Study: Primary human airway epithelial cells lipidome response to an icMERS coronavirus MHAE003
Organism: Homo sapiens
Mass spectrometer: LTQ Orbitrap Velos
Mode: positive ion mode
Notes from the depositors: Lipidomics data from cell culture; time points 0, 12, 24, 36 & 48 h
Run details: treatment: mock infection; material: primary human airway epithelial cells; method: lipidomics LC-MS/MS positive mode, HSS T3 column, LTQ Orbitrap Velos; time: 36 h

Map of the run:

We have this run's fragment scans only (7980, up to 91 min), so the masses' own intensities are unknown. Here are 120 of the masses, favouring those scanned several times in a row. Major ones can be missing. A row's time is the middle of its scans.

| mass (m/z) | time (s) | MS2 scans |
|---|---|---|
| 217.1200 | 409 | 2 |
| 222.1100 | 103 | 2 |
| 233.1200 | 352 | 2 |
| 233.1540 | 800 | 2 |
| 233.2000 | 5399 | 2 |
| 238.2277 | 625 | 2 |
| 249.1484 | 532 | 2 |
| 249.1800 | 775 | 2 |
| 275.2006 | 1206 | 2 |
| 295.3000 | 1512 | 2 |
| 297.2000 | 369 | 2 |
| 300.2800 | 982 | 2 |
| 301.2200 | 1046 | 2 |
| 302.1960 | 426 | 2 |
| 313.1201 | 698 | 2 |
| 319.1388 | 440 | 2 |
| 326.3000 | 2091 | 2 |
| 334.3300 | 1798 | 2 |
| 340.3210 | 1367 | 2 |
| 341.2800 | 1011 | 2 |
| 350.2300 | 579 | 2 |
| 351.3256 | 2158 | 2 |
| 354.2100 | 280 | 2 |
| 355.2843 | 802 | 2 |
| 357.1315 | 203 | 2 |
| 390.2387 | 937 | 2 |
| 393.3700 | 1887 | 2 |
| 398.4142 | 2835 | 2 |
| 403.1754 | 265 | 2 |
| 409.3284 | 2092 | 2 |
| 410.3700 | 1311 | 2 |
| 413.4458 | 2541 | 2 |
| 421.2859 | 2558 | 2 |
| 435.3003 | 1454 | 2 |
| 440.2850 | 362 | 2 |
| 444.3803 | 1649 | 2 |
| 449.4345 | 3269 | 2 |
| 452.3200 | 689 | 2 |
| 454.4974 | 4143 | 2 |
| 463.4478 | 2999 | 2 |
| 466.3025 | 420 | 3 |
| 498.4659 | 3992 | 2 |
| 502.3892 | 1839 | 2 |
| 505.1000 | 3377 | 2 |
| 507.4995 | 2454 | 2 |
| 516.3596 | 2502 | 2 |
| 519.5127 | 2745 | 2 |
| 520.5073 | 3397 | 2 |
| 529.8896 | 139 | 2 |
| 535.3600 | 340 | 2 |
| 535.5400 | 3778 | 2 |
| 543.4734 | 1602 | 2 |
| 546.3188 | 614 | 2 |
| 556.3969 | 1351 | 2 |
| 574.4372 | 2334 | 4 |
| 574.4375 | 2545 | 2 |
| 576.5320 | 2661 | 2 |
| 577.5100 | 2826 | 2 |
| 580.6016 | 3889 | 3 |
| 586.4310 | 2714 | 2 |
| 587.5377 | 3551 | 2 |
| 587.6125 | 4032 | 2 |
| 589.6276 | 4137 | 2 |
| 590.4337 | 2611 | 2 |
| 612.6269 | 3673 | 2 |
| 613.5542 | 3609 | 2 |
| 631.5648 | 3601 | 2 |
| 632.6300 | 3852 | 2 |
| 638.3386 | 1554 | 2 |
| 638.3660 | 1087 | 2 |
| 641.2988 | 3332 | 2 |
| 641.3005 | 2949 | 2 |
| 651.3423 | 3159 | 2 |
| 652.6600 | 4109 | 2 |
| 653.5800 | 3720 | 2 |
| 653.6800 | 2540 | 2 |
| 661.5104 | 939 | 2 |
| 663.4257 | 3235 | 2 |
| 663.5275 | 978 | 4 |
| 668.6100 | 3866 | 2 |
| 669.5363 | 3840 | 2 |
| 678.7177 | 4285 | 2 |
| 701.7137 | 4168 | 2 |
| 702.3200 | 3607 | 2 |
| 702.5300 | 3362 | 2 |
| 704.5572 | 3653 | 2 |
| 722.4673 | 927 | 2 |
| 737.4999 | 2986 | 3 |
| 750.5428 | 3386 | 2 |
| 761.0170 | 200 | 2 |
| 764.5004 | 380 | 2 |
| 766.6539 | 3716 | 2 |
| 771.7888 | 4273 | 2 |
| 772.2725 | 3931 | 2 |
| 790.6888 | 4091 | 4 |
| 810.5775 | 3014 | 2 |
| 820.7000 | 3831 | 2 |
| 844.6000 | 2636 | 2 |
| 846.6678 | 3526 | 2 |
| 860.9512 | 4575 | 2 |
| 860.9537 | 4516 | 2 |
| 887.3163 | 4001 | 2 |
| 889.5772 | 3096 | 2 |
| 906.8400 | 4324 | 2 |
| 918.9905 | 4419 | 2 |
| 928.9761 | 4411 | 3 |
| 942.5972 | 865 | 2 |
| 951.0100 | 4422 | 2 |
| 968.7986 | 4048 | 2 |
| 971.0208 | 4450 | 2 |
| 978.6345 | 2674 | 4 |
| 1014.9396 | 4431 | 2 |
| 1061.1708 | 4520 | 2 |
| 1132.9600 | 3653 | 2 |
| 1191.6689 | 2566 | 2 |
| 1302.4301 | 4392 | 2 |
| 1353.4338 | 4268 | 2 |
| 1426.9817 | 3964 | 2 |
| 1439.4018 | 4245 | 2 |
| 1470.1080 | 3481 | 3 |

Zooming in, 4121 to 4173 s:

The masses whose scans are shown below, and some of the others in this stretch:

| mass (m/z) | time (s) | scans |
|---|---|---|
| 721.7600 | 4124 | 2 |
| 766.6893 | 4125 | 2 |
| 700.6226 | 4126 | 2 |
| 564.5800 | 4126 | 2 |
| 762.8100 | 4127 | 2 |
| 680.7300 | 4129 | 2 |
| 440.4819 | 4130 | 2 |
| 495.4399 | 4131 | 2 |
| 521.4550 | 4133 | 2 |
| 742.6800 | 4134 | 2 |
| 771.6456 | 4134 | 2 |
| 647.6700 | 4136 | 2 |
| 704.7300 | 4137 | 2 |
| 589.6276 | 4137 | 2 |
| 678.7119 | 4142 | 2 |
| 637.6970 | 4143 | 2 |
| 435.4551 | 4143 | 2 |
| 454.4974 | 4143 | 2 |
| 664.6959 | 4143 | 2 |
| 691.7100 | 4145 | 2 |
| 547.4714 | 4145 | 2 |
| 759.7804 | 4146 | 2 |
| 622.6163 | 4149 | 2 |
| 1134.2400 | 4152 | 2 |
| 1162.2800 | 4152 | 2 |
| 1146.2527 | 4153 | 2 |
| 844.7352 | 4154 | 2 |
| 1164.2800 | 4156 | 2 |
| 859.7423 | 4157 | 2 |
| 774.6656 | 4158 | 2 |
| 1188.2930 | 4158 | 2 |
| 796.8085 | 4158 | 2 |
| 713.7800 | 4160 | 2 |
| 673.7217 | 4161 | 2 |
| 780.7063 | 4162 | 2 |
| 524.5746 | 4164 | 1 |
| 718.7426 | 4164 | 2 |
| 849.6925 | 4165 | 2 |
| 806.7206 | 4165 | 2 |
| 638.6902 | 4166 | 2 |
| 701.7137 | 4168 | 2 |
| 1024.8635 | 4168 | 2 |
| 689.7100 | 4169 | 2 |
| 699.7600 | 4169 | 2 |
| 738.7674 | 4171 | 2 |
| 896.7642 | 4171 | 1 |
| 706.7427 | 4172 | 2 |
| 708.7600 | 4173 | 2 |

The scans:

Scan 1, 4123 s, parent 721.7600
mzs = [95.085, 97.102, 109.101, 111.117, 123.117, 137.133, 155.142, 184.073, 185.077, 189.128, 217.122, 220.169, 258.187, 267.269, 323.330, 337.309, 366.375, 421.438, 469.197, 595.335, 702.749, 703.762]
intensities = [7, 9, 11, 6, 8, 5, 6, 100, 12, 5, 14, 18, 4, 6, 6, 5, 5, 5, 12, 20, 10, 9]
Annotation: Small ions: 123.117 C9H15+, 111.117 C8H15+, 109.101 C8H13+, 97.102 C7H13+, 95.085 C7H11+.

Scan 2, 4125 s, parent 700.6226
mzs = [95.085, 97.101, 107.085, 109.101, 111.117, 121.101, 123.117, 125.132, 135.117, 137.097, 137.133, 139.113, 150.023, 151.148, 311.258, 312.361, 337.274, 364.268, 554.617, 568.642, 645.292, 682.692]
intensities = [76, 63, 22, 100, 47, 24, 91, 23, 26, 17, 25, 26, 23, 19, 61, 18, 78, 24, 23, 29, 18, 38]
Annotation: Tentative formulas, best first: C45H82NO4+, score 0.72. If right, neutral C45H78O4, [M+NH4]+. Assuming C45H82NO4+: peaks explained: 337.274 C21H37O3+, 312.361 C21H46N+, 311.258 C19H35O3+, 151.148 C11H19+, 139.113 C9H15O+, 137.133 C10H17+, 135.117 C10H15+, 125.132 C9H17+, 123.117 C9H15+, 121.101 C9H13+, 111.117 C8H15+, 109.101 C8H13+, 107.085 C8H11+, 97.101 C7H13+, 95.085 C7H11+.

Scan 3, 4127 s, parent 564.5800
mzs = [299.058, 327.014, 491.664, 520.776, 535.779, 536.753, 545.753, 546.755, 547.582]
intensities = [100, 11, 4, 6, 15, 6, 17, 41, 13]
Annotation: Likely inorganic or metal-containing ion. Confidence 0.65.

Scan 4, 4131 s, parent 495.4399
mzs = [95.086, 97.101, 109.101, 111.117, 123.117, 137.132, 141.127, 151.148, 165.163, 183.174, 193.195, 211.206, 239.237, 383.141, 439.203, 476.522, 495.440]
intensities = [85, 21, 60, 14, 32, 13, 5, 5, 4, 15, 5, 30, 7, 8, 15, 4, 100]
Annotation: Ion formula probably C31H59O4+.
Fragment ions:
- m/z 95.086 C7H11+
- m/z 97.101 C7H13+
- m/z 109.101 C8H13+
- m/z 111.117 C8H15+
- m/z 123.117 C9H15+
- m/z 137.132 C10H17+
- m/z 141.127 C9H17O+
- m/z 151.148 C11H19+
- m/z 165.163 C12H21+
- m/z 183.174 C12H23O+
- m/z 193.195 C14H25+
- m/z 211.206 C14H27O+
- m/z 239.237 C16H31O+
- m/z 495.440 C31H59O4+ precursor

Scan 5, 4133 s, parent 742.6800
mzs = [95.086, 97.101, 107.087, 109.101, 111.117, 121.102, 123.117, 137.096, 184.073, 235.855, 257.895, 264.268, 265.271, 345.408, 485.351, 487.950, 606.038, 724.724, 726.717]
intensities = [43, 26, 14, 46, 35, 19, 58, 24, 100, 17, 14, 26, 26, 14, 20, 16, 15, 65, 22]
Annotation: Small ions: 123.117 C9H15+, 111.117 C8H15+, 109.101 C8H13+, 97.101 C7H13+, 95.086 C7H11+.

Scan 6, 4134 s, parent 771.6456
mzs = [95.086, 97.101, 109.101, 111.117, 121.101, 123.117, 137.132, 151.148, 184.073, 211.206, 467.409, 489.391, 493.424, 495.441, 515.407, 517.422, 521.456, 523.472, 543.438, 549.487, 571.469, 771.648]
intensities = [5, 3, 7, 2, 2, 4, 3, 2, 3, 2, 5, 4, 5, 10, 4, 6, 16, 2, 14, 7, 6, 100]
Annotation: Ion formula probably C47H88NaO6+.
Fragment ions:
- m/z 95.086 C7H11+
- m/z 97.101 C7H13+
- m/z 109.101 C8H13+
- m/z 111.117 C8H15+
- m/z 121.101 C9H13+
- m/z 123.117 C9H15+
- m/z 137.132 C10H17+
- m/z 151.148 C11H19+
- m/z 211.206 C14H27O+
- m/z 515.407 C31H56NaO4+
- m/z 543.438 C33H60NaO4+
- m/z 571.469 C35H64NaO4+
- m/z 771.648 C47H88NaO6+ precursor

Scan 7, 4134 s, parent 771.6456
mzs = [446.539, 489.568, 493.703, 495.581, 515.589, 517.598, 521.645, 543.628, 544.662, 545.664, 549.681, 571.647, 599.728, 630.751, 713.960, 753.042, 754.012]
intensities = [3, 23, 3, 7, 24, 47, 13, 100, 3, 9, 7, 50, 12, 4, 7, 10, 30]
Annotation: Composition C47H88NaO6+; not identified further. A better scan would help confirm this.

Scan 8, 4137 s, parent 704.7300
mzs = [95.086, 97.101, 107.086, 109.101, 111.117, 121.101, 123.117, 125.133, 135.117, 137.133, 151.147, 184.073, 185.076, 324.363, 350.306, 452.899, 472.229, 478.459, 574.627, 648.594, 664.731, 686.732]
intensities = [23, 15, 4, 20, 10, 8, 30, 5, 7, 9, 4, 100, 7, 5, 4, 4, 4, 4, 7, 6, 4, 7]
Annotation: Small ions: 137.133 C10H17+, 135.117 C10H15+, 125.133 C9H17+, 123.117 C9H15+, 121.101 C9H13+, 111.117 C8H15+, 109.101 C8H13+, 97.101 C7H13+, 95.086 C7H11+.

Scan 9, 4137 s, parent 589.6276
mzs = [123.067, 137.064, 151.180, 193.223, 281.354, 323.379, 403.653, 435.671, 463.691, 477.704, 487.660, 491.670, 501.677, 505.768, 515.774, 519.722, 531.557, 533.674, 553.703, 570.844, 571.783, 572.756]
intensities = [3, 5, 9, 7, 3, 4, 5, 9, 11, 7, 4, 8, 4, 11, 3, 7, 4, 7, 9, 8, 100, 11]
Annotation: Likely inorganic or metal-containing ion. Confidence 0.65.

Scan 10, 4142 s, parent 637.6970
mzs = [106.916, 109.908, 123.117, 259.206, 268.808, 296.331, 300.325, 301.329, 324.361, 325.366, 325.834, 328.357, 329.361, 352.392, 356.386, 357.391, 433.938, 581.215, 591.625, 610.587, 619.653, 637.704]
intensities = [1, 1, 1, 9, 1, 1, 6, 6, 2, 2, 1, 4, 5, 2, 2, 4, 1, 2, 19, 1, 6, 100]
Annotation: Small ions: 123.117 C9H15+.

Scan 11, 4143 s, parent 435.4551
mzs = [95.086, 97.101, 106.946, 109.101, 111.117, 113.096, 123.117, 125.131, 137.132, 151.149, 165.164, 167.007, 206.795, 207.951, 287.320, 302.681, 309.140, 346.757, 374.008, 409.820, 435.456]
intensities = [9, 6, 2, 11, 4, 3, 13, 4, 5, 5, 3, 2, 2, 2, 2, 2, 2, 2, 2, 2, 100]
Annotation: Ion C30H59O+, likely [M+H]+ of C30H58O; structure open. Confidence 0.82.
Fragment ions:
- m/z 95.086 C7H11+
- m/z 97.101 C7H13+
- m/z 109.101 C8H13+
- m/z 111.117 C8H15+
- m/z 113.096 C7H13O+
- m/z 123.117 C9H15+
- m/z 137.132 C10H17+
- m/z 151.149 C11H19+
- m/z 165.164 C12H21+
- m/z 435.456 C30H59O+ precursor
Candidates for C30H58O [M+H]+, with the chance of each:
- CCCCCCCCCCCCCCCCCCCCCCCC=CCCCC(C)=O (in silico) (7%)
- cyclotriacontanone, O=C1CCCCCCCCCCCCCCCCCCCCCCCCCCCCC1 (5%)
- triacont-7-en-11-one, CCCCCCC=CCCC(=O)CCCCCCCCCCCCCCCCCCC (4%)
- something else (84%)

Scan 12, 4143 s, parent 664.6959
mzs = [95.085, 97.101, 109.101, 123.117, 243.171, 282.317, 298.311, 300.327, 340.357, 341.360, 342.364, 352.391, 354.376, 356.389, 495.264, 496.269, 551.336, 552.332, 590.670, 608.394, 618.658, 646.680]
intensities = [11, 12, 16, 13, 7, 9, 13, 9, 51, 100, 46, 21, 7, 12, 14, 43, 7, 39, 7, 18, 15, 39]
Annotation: Mass differences fit C2H6O to 618.658. Small ions: 123.117 C9H15+, 109.101 C8H13+, 97.101 C7H13+, 95.085 C7H11+.

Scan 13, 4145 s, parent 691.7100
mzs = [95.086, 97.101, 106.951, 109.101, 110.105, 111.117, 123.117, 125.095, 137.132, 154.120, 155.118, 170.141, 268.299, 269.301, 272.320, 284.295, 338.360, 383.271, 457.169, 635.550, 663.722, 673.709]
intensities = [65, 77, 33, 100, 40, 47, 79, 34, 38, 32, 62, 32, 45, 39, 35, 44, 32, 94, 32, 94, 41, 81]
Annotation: Small ions: 137.132 C10H17+, 123.117 C9H15+, 111.117 C8H15+, 109.101 C8H13+, 97.101 C7H13+, 95.086 C7H11+.

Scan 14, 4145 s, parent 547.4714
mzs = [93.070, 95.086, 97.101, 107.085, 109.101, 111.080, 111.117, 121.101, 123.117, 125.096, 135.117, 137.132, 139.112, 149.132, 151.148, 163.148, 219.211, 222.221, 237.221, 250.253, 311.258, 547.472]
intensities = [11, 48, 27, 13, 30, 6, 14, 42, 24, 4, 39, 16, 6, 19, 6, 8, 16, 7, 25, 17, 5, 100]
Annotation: Ion C35H63O4+, likely [M+H-H2O]+ of C35H64O5; structure open. Confidence 0.92. Class: Glycerolipids.
Fragment ions:
- m/z 93.070 C7H9+
- m/z 95.086 C7H11+
- m/z 97.101 C7H13+
- m/z 107.085 C8H11+
- m/z 109.101 C8H13+
- m/z 111.080 C7H11O+
- m/z 111.117 C8H15+
- m/z 121.101 C9H13+
- m/z 123.117 C9H15+
- m/z 125.096 C8H13O+
- m/z 135.117 C10H15+
- m/z 137.132 C10H17+
- m/z 139.112 C9H15O+
- m/z 149.132 C11H17+
- m/z 151.148 C11H19+
- m/z 163.148 C12H19+
- m/z 219.211 C16H27+
- m/z 237.221 C16H29O+
- m/z 311.258 C19H35O3+
- m/z 547.472 C35H63O4+ precursor

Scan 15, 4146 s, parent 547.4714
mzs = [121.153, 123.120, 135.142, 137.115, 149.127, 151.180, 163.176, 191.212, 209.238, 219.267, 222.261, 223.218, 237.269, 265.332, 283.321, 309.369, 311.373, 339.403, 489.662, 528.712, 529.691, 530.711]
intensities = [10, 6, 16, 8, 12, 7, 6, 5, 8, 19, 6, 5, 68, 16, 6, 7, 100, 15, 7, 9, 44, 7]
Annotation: Composition C35H63O4+; not identified further. A better scan would help confirm this.

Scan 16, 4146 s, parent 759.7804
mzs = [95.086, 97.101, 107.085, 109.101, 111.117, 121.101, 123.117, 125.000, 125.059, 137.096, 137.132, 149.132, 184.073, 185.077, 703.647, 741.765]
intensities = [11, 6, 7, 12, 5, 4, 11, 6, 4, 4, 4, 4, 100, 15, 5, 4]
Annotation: Small ions: 123.117 C9H15+, 111.117 C8H15+, 109.101 C8H13+, 107.085 C8H11+, 97.101 C7H13+, 95.086 C7H11+.

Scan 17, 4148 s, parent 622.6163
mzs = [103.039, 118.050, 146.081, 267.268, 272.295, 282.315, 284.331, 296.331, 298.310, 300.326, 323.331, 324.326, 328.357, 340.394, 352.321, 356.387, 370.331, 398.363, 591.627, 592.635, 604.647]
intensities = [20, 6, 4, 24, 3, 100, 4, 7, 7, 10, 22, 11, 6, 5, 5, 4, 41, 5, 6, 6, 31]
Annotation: Small ions: 118.050 C4H8NO3+, 103.039 C4H7O3+.

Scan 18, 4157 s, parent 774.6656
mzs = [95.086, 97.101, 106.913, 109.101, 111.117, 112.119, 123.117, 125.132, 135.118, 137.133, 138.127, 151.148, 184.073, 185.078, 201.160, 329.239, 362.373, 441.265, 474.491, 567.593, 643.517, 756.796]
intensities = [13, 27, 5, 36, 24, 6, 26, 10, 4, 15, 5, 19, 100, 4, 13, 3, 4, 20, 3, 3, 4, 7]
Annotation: Small ions: 151.148 C11H19+, 138.127 C9H16N+, 137.133 C10H17+, 125.132 C9H17+, 123.117 C9H15+, 111.117 C8H15+, 109.101 C8H13+, 97.101 C7H13+, 95.086 C7H11+.

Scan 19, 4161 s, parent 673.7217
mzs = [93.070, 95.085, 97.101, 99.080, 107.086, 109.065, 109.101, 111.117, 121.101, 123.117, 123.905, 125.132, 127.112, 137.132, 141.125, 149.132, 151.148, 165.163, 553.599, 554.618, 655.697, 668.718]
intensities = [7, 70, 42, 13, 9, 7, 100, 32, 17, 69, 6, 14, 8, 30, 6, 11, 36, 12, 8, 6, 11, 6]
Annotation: Tentative formulas, best first: C47H93O+, score 0.63. If right, neutral C47H92O, [M+H]+. Assuming C47H93O+: fragment formulas: 165.163 C12H21+, 151.148 C11H19+, 149.132 C11H17+, 137.132 C10H17+, 127.112 C8H15O+, 125.132 C9H17+, 123.117 C9H15+, 121.101 C9H13+, 111.117 C8H15+, 109.101 C8H13+, 107.086 C8H11+, 99.080 C6H11O+, 97.101 C7H13+, 95.085 C7H11+, 93.070 C7H9+.

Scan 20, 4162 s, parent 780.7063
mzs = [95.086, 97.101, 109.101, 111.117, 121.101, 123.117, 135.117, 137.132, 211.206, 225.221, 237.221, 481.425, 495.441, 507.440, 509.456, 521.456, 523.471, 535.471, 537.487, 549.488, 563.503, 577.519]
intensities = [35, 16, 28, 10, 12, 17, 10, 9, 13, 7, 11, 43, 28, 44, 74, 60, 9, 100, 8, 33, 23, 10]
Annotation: [M+NH4]+ of TG 45:1, C48H90O6 (rule-based lipid annotation).
Fragment ions:
- m/z 95.086 C7H11+
- m/z 97.101 C7H13+
- m/z 109.101 C8H13+
- m/z 111.117 C8H15+
- m/z 121.101 C9H13+
- m/z 123.117 C9H15+
- m/z 135.117 C10H15+
- m/z 137.132 C10H17+
- m/z 211.206 C14H27O+
- m/z 225.221 C15H29O+
- m/z 237.221 C16H29O+
- m/z 481.425 C30H57O4+
- m/z 495.441 C31H59O4+
- m/z 507.440 C32H59O4+
- m/z 509.456 C32H61O4+
- m/z 521.456 C33H61O4+
- m/z 523.471 C33H63O4+
- m/z 535.471 C34H63O4+
- m/z 537.487 C34H65O4+
- m/z 549.488 C35H65O4+
- m/z 563.503 C36H67O4+
- m/z 577.519 C37H69O4+

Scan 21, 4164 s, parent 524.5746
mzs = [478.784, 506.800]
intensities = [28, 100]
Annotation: Ion formula probably C35H74NO+. A better scan would help confirm this.

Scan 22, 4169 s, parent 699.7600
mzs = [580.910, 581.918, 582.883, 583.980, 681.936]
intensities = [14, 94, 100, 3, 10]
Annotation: Likely inorganic or metal-containing ion. Confidence 0.65.

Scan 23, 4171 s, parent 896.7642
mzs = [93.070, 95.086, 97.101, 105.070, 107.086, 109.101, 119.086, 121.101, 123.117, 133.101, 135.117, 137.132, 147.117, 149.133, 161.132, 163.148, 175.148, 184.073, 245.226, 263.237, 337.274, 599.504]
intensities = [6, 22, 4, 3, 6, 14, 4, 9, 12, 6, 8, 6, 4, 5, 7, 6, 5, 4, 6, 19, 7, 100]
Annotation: Lipid: TG 54:6 (C57H98O6, [M+NH4]+). Sum composition; the individual chains are not resolved.
Fragment ions:
- m/z 93.070 C7H9+
- m/z 95.086 C7H11+
- m/z 107.086 C8H11+
- m/z 109.101 C8H13+
- m/z 121.101 C9H13+
- m/z 123.117 C9H15+
- m/z 133.101 C10H13+
- m/z 135.117 C10H15+
- m/z 137.132 C10H17+
- m/z 147.117 C11H15+
- m/z 149.133 C11H17+
- m/z 161.132 C12H17+
- m/z 163.148 C12H19+
- m/z 175.148 C13H19+
- m/z 245.226 C18H29+
- m/z 263.237 C18H31O+
- m/z 337.274 C21H37O3+
- m/z 599.504 C39H67O4+

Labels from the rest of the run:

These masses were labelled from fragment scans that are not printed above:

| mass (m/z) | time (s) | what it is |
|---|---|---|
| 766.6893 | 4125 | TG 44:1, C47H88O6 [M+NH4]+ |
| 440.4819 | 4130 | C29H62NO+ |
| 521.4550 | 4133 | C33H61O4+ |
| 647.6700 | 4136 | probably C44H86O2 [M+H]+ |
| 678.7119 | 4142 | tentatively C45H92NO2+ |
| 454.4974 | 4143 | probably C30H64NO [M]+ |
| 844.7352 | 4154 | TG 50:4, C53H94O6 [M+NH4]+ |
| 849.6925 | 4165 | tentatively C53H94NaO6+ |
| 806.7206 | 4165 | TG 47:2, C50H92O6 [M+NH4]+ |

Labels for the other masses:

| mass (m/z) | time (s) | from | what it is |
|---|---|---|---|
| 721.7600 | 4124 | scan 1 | unknown |
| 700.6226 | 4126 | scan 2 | unknown |
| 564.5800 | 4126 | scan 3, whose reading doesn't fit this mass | unknown |
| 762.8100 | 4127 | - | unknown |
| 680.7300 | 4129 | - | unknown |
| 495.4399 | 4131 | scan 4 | tentatively C31H59O4+ |
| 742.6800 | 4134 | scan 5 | unknown |
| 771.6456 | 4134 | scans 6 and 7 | tentatively C47H88NaO6+ |
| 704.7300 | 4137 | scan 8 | unknown |
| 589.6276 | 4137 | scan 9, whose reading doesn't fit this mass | unknown |
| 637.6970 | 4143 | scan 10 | unknown |
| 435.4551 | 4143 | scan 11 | probably C30H58O [M+H]+ |
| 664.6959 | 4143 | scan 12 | unknown |
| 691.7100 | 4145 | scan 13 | unknown |
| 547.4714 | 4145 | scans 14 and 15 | probably C35H64O5 [M+H-H2O]+ |
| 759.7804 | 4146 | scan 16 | unknown |
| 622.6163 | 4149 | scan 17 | unknown |
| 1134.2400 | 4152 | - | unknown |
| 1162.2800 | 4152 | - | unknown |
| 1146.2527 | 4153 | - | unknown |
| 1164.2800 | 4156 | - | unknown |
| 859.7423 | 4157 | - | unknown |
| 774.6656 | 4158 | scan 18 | unknown |
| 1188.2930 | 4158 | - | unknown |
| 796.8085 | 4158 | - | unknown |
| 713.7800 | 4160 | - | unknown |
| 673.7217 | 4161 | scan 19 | unknown |
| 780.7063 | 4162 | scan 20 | TG 45:1, C48H90O6 [M+NH4]+ |
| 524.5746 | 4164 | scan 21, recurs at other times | tentatively C35H74NO+ (perhaps background, or a peak's tail) |
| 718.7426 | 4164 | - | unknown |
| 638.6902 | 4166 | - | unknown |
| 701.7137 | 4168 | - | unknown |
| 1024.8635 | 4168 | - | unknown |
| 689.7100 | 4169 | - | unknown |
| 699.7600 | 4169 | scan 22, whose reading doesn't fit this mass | unknown |
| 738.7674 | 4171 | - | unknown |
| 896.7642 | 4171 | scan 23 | TG 54:6, C57H98O6 [M+NH4]+ |
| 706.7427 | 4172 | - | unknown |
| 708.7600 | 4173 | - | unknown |